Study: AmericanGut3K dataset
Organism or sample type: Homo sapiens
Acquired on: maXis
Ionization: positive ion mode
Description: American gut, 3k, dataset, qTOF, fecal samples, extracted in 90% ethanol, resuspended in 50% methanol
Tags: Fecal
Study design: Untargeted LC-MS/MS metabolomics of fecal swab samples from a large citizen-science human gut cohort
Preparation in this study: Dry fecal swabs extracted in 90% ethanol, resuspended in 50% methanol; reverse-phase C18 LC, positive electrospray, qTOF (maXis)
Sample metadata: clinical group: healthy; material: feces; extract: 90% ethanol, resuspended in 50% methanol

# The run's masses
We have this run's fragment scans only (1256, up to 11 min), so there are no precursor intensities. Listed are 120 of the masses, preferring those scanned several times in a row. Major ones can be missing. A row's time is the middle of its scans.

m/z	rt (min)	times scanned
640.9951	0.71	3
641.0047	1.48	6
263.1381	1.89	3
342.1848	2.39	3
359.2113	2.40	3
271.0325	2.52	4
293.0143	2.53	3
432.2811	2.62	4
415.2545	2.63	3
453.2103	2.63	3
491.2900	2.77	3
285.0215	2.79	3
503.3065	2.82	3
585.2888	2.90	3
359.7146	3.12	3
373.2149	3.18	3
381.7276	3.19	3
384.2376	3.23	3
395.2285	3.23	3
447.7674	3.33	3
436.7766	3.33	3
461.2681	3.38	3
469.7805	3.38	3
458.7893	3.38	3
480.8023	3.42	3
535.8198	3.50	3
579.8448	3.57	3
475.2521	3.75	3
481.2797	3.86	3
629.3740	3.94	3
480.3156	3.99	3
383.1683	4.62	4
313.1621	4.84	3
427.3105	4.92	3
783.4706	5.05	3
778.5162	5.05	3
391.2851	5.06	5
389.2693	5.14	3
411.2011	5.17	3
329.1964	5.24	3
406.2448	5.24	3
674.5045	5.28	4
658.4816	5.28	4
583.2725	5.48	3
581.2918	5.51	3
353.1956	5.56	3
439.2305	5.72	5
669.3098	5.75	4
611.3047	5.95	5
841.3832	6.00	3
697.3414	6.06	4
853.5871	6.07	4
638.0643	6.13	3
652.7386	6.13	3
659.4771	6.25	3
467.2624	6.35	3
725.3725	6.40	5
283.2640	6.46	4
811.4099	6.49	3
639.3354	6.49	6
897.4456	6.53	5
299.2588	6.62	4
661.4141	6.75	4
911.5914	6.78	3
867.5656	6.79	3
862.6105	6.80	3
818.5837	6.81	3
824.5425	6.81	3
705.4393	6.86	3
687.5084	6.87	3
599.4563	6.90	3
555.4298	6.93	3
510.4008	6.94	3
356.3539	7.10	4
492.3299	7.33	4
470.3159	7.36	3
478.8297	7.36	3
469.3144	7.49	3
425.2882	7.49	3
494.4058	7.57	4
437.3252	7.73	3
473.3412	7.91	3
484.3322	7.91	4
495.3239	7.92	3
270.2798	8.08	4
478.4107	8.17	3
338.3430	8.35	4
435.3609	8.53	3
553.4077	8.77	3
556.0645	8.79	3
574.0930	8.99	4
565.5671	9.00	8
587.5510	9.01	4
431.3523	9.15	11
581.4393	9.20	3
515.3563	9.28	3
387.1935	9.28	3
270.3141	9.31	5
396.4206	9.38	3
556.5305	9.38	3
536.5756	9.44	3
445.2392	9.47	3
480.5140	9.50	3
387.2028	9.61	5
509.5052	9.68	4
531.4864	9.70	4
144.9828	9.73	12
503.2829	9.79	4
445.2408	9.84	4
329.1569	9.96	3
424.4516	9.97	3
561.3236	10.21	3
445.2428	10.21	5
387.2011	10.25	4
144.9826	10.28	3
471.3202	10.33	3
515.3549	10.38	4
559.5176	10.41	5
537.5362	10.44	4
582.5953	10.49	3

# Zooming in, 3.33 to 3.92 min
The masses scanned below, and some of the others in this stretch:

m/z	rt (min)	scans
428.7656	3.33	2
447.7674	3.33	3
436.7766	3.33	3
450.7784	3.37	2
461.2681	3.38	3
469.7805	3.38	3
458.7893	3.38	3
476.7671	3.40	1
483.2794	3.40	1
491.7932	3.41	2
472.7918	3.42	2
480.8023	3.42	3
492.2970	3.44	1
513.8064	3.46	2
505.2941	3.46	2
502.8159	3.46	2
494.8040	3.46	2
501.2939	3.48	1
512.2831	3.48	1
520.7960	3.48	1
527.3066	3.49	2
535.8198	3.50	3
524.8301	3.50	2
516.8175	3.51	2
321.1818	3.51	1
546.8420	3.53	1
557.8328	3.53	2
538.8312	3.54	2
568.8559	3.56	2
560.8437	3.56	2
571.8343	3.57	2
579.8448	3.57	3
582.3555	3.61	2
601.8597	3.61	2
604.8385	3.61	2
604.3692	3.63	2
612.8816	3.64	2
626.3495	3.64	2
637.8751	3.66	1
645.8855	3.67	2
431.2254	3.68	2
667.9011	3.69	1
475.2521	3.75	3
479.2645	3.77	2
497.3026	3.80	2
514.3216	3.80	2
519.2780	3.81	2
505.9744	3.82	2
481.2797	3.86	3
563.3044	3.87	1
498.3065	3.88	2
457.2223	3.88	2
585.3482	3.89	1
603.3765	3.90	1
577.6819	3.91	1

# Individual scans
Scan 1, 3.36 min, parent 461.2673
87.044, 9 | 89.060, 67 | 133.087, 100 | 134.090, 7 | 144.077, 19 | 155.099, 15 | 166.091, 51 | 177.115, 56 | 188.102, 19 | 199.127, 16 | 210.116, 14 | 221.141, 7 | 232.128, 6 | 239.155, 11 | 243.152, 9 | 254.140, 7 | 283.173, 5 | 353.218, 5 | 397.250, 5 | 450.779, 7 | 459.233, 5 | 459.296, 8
Low-mass fragments fit 89.060 C4H9O2+, 87.044 C4H7O2+.

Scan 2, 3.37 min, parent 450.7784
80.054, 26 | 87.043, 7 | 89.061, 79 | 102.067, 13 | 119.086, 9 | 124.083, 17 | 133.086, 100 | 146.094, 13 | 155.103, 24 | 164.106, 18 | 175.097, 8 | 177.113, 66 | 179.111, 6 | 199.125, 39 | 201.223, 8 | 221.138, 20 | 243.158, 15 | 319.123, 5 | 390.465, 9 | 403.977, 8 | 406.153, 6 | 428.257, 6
Low-mass fragments fit 133.086 C6H13O3+, 119.086 C9H11+, 87.043 C4H7O2+.

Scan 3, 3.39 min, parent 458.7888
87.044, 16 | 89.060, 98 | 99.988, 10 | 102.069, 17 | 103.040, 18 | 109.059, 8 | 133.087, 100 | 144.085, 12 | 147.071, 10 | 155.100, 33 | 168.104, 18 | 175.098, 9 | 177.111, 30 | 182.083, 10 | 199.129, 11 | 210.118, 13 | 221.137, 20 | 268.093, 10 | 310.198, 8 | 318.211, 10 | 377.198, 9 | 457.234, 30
Low-mass fragments fit 103.040 C4H7O3+, 89.060 C4H9O2+, 87.044 C4H7O2+.

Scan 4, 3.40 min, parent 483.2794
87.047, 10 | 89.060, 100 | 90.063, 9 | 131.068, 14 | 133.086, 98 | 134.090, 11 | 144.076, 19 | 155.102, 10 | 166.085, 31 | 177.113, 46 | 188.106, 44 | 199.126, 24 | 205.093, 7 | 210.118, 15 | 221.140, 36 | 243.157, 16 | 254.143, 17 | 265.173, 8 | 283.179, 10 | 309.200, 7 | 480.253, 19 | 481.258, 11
Low-mass fragments fit 144.076 C5H10N3O2+, 133.086 C6H13O3+, 89.060 C4H9O2+.

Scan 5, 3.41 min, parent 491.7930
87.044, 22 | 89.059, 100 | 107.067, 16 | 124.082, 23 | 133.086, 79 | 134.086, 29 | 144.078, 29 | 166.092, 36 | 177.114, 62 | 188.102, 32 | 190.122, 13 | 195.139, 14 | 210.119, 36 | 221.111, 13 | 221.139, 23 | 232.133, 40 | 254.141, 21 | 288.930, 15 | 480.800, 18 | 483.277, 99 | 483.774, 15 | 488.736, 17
Low-mass fragments fit 89.059 C4H9O2+, 87.044 C4H7O2+.

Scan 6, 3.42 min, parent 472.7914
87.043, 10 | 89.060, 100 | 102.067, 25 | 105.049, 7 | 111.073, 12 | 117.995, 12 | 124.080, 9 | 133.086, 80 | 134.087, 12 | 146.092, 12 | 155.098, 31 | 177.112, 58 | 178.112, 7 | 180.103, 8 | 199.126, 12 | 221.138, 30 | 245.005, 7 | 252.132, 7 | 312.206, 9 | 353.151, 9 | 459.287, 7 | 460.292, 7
Low-mass fragments fit 89.060 C4H9O2+, 87.043 C4H7O2+.

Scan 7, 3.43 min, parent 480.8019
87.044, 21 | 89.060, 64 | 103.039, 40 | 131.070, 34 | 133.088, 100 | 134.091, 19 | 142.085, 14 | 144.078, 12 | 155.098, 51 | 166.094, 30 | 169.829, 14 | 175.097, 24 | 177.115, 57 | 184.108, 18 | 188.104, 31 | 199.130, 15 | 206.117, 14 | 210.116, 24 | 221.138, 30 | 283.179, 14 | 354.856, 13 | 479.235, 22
Low-mass fragments fit 103.039 C4H7O3+, 89.060 C4H9O2+, 87.044 C4H7O2+.

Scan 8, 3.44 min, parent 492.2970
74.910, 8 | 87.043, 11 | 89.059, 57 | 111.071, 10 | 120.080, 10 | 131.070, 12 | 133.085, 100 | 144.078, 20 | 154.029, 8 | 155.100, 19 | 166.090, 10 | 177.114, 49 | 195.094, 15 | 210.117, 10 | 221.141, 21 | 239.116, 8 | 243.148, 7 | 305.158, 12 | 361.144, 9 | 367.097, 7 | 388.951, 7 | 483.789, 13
Low-mass fragments fit 120.080 C8H10N+, 89.059 C4H9O2+.

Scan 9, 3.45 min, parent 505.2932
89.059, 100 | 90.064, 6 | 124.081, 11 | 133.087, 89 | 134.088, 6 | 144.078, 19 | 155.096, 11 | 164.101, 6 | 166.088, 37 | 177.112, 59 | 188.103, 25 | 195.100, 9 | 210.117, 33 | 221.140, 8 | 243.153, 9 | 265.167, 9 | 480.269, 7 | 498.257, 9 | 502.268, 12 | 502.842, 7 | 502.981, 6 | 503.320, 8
Low-mass fragments fit 89.059 C4H9O2+.

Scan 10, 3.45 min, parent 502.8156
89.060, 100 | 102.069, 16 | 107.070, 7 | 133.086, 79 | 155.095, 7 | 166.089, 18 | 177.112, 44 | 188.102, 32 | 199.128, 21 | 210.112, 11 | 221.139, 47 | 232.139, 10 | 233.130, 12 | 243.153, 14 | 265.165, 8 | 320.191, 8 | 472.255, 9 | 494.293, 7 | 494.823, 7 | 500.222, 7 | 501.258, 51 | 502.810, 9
Low-mass fragments fit 107.070 C4H11O3+, 89.060 C4H9O2+.

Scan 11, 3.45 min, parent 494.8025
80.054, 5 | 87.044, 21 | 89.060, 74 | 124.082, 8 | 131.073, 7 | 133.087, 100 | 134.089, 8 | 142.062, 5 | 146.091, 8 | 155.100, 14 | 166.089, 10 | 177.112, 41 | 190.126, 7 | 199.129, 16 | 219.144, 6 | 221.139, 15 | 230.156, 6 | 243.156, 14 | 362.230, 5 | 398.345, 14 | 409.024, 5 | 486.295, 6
Low-mass fragments fit 89.060 C4H9O2+, 87.044 C4H7O2+.

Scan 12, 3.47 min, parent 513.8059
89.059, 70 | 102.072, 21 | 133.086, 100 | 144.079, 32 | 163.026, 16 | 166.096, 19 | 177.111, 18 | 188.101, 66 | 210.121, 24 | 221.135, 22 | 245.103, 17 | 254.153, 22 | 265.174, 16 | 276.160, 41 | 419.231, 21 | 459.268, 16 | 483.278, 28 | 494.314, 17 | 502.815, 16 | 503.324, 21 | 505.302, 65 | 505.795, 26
Low-mass fragments fit 133.086 C6H13O3+, 89.059 C4H9O2+.

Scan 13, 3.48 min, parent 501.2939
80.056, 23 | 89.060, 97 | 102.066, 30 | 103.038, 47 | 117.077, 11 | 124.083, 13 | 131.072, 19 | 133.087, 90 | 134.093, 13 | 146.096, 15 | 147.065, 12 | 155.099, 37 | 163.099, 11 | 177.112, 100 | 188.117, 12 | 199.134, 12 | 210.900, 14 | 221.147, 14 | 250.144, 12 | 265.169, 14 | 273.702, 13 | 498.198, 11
Ion formula probably C22H45O12+. This scan alone may not settle the call.

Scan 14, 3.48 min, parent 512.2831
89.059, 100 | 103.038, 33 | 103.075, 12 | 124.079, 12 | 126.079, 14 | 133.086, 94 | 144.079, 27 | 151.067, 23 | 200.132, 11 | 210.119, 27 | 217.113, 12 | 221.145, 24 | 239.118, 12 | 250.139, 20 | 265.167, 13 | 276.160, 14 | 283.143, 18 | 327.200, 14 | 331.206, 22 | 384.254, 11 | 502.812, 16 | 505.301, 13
Low-mass fragments fit 133.086 C6H13O3+, 103.038 C4H7O3+, 89.059 C4H9O2+.

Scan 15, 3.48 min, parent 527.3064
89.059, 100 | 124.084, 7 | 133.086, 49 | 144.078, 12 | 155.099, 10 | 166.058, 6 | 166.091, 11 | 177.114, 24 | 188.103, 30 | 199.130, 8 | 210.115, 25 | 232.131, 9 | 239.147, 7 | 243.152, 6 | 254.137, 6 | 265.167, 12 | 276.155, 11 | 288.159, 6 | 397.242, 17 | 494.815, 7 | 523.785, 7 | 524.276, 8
Ion formula probably C24H47O12+. This scan alone may not settle the call. Estimated probability 0.72.
Peak assignments: 89.059: C4H9O2+ | 133.086: C6H13O3+ | 239.147: C10H23O6+ | 397.242: C18H37O9+ loss of C6H10O3

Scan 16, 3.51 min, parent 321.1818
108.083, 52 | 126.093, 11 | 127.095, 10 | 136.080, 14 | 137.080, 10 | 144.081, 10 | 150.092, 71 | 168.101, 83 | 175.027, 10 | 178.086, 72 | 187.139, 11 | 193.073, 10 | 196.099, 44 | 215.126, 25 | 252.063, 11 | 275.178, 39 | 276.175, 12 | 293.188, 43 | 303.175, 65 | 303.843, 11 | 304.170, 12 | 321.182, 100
Ion formula probably C17H25N2O4+. This scan alone may not settle the call.

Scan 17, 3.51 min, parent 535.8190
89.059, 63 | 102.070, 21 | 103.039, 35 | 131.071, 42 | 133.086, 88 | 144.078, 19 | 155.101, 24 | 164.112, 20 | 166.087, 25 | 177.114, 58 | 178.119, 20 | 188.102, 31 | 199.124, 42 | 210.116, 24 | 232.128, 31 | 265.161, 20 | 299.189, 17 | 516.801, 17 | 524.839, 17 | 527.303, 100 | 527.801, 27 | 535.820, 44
Low-mass fragments fit 133.086 C6H13O3+, 131.071 C6H11O3+, 103.039 C4H7O3+, 89.059 C4H9O2+.

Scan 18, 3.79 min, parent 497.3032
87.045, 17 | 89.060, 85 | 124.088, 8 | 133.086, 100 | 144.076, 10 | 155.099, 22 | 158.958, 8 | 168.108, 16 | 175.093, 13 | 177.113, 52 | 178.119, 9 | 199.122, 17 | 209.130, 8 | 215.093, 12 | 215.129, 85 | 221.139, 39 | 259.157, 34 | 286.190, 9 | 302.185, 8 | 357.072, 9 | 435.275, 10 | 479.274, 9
Low-mass fragments fit 133.086 C6H13O3+, 89.060 C4H9O2+.

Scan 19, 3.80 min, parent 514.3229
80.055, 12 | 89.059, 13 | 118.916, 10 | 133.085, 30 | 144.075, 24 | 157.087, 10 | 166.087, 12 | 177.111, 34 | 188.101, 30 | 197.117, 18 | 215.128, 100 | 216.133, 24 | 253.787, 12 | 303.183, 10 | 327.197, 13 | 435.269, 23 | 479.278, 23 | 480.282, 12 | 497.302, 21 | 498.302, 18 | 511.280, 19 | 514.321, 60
C23H48NO11+; most likely C23H44O11 as [M+NH4]+. No structure assigned. This scan alone may not settle the call. Estimated probability 0.85.
Ranked candidates for C23H44O11 [M+NH4]+: 15% O=C(O)CCCCCCCC(=O)OCCOCCOCCOCCOCCOCCOCCO (in silico) | 85% not listed
Peak assignments: 89.059: C4H9O2+ | 133.085: C6H13O3+ | 177.111: C8H17O4+ | 197.117: C11H17O3+ | 215.128: C11H19O4+ | 514.321: precursor

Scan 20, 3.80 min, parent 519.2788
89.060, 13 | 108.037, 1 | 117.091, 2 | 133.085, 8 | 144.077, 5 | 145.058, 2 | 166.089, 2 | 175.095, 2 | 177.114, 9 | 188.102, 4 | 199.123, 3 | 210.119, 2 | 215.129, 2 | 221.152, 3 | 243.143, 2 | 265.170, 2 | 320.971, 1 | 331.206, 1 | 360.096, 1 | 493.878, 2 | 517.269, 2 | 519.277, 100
Appears at about the same time as scan 19, and together they fit one molecule, C23H44O11, as [M+NH4]+ there and [M+Na]+ here. Going by this scan only: Ion formula probably C25H43O11+. This scan alone may not settle the call.

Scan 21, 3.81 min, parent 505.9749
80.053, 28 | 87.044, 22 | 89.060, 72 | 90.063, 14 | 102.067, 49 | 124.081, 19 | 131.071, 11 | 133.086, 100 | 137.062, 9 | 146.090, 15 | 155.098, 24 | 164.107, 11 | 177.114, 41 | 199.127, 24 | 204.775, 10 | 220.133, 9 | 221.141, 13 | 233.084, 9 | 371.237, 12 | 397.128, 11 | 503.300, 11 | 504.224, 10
Low-mass fragments fit 164.107 C10H14NO+, 131.071 C6H11O3+, 89.060 C4H9O2+, 87.044 C4H7O2+.

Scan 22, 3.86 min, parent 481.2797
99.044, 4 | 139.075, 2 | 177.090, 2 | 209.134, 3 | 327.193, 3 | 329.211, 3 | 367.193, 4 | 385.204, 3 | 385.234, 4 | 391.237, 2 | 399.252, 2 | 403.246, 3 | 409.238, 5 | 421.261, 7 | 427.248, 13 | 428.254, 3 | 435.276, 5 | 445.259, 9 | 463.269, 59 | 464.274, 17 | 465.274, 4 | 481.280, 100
C26H41O8+; most likely C26H40O8 as [M+H]+. No structure assigned. Estimated probability 0.79.
Peak assignments: 99.044: C5H7O2+ | 177.090: C11H13O2+ | 329.211: C21H29O3+ loss of C5H12O5 | 399.252: C25H35O4+ | 403.246: C24H35O5+ loss of C2H6O3 | 409.238: C26H33O4+ | 427.248: C26H35O5+ loss of 3 H2O | 435.276: C25H39O6+ loss of CH2O2 | 445.259: C26H37O6+ loss of 2 H2O | 463.269: C26H39O7+ loss of H2O | 481.280: precursor

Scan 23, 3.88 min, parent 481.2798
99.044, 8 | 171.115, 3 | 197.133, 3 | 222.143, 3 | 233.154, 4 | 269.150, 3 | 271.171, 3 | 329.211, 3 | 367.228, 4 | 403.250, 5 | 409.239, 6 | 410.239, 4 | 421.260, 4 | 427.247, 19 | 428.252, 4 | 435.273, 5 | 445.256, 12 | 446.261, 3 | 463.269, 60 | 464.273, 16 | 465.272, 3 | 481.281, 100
C26H41O8+; most likely C26H40O8 as [M+H]+. No structure assigned. Estimated probability 0.79.
Peak assignments: 99.044: C5H7O2+ | 171.115: C13H15+ | 197.133: C15H17+ | 233.154: C15H21O2+ | 329.211: C21H29O3+ loss of C5H12O5 | 367.228: C24H31O3+ | 403.250: C24H35O5+ loss of C2H6O3 | 421.260: C24H37O6+ loss of C2H4O2 | 427.247: C26H35O5+ loss of 3 H2O | 435.273: C25H39O6+ loss of CH2O2 | 445.256: C26H37O6+ loss of 2 H2O | 463.269: C26H39O7+ loss of H2O | 481.281: precursor

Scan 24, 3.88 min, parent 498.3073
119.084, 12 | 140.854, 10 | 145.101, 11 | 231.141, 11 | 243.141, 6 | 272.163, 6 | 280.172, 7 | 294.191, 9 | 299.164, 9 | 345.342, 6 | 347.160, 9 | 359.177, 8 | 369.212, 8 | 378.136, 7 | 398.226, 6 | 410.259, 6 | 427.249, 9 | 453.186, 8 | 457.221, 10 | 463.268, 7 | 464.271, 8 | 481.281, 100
Comes out with scan 22, and the two masses fit one molecule, C26H40O8, as [M+H]+ there and [M+NH4]+ here. So this ion is probably C26H44NO8+.
Peak assignments: 119.084: C9H11+ | 145.101: C11H13+ | 272.163: C17H22NO2+ | 294.191: C13H28NO6+ | 427.249: C26H35O5+ | 463.268: C26H39O7+ loss of H2O + NH3 | 481.281: C26H41O8+ loss of NH3

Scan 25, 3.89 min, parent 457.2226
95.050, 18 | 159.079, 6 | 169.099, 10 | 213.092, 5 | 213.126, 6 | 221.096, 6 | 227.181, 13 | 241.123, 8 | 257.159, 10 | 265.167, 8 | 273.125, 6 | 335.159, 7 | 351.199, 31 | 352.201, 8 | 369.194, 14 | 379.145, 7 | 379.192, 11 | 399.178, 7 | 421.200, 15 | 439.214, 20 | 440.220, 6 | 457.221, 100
Ion formula probably C26H33O7+.

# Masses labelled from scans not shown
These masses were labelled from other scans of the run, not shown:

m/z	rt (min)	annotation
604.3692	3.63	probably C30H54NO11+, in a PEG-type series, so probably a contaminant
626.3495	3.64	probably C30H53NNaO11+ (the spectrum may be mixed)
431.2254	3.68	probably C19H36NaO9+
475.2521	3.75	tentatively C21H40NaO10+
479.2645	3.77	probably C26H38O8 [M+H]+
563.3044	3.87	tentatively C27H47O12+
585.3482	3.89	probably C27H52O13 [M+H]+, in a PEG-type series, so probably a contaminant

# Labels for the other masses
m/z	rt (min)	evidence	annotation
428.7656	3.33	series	probably a PEG-type polymer or detergent, in a series with steps of C2H4O
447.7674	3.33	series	probably a PEG-type polymer or detergent, in a series with steps of C2H4O
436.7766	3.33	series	probably a PEG-type polymer or detergent, in a series with steps of C2H4O
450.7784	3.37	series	probably a PEG-type polymer or detergent, in a series with steps of C2H4O
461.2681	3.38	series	probably a PEG-type polymer or detergent, in a series with steps of C2H4O
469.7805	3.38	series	probably a PEG-type polymer or detergent, in a series with steps of C2H4O
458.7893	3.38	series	probably a PEG-type polymer or detergent, in a series with steps of C2H4O
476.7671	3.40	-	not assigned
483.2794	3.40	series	probably a PEG-type polymer or detergent, in a series with steps of C2H4O
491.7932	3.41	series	probably a PEG-type polymer or detergent, in a series with steps of C2H4O
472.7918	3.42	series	probably a PEG-type polymer or detergent, in a series with steps of C2H4O
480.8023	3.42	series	probably a PEG-type polymer or detergent, in a series with steps of C2H4O
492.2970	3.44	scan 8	not assigned
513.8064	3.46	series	probably a PEG-type polymer or detergent, in a series with steps of C2H4O
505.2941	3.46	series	probably a PEG-type polymer or detergent, in a series with steps of C2H4O
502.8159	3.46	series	probably a PEG-type polymer or detergent, in a series with steps of C2H4O
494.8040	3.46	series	probably a PEG-type polymer or detergent, in a series with steps of C2H4O
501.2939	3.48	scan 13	tentatively C22H45O12+
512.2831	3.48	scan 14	not assigned
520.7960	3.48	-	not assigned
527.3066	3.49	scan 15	tentatively C24H47O12+, in a PEG-type series, so probably a contaminant
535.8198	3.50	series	probably a PEG-type polymer or detergent, in a series with steps of C2H4O
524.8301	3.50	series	probably a PEG-type polymer or detergent, in a series with steps of C2H4O
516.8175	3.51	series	probably a PEG-type polymer or detergent, in a series with steps of C2H4O
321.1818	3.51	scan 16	tentatively C17H25N2O4+
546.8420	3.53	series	probably a PEG-type polymer or detergent, in a series with steps of C2H4O
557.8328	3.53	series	probably a PEG-type polymer or detergent, in a series with steps of C2H4O
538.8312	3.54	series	probably a PEG-type polymer or detergent, in a series with steps of C2H4O
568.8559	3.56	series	probably a PEG-type polymer or detergent, in a series with steps of C2H4O
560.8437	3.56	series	probably a PEG-type polymer or detergent, in a series with steps of C2H4O
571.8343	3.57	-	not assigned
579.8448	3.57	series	probably a PEG-type polymer or detergent, in a series with steps of C2H4O
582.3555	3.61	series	probably a PEG-type polymer or detergent, in a series with steps of C2H4O
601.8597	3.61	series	probably a PEG-type polymer or detergent, in a series with steps of C2H4O
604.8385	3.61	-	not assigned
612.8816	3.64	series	probably a PEG-type polymer or detergent, in a series with steps of C2H4O
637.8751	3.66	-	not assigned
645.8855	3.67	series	probably a PEG-type polymer or detergent, in a series with steps of C2H4O
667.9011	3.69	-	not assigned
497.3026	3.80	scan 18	not assigned
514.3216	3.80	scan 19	probably C23H44O11 [M+NH4]+
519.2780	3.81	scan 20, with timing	tentatively C25H43O11+, though it may just be [M+Na]+ of the molecule that gives 514.3216 (C23H44O11)
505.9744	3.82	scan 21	not assigned
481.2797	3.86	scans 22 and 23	probably C26H40O8 [M+H]+
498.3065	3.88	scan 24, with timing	probably [M+NH4]+ of the molecule that gives 481.2797 (C26H40O8)
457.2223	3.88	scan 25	tentatively C26H33O7+
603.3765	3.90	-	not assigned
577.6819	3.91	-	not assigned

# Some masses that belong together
- At 3.86 min, 2 masses probably come from one molecule, C26H40O8: 481.2797 [M+H]+ and 498.3065 [M+NH4]+.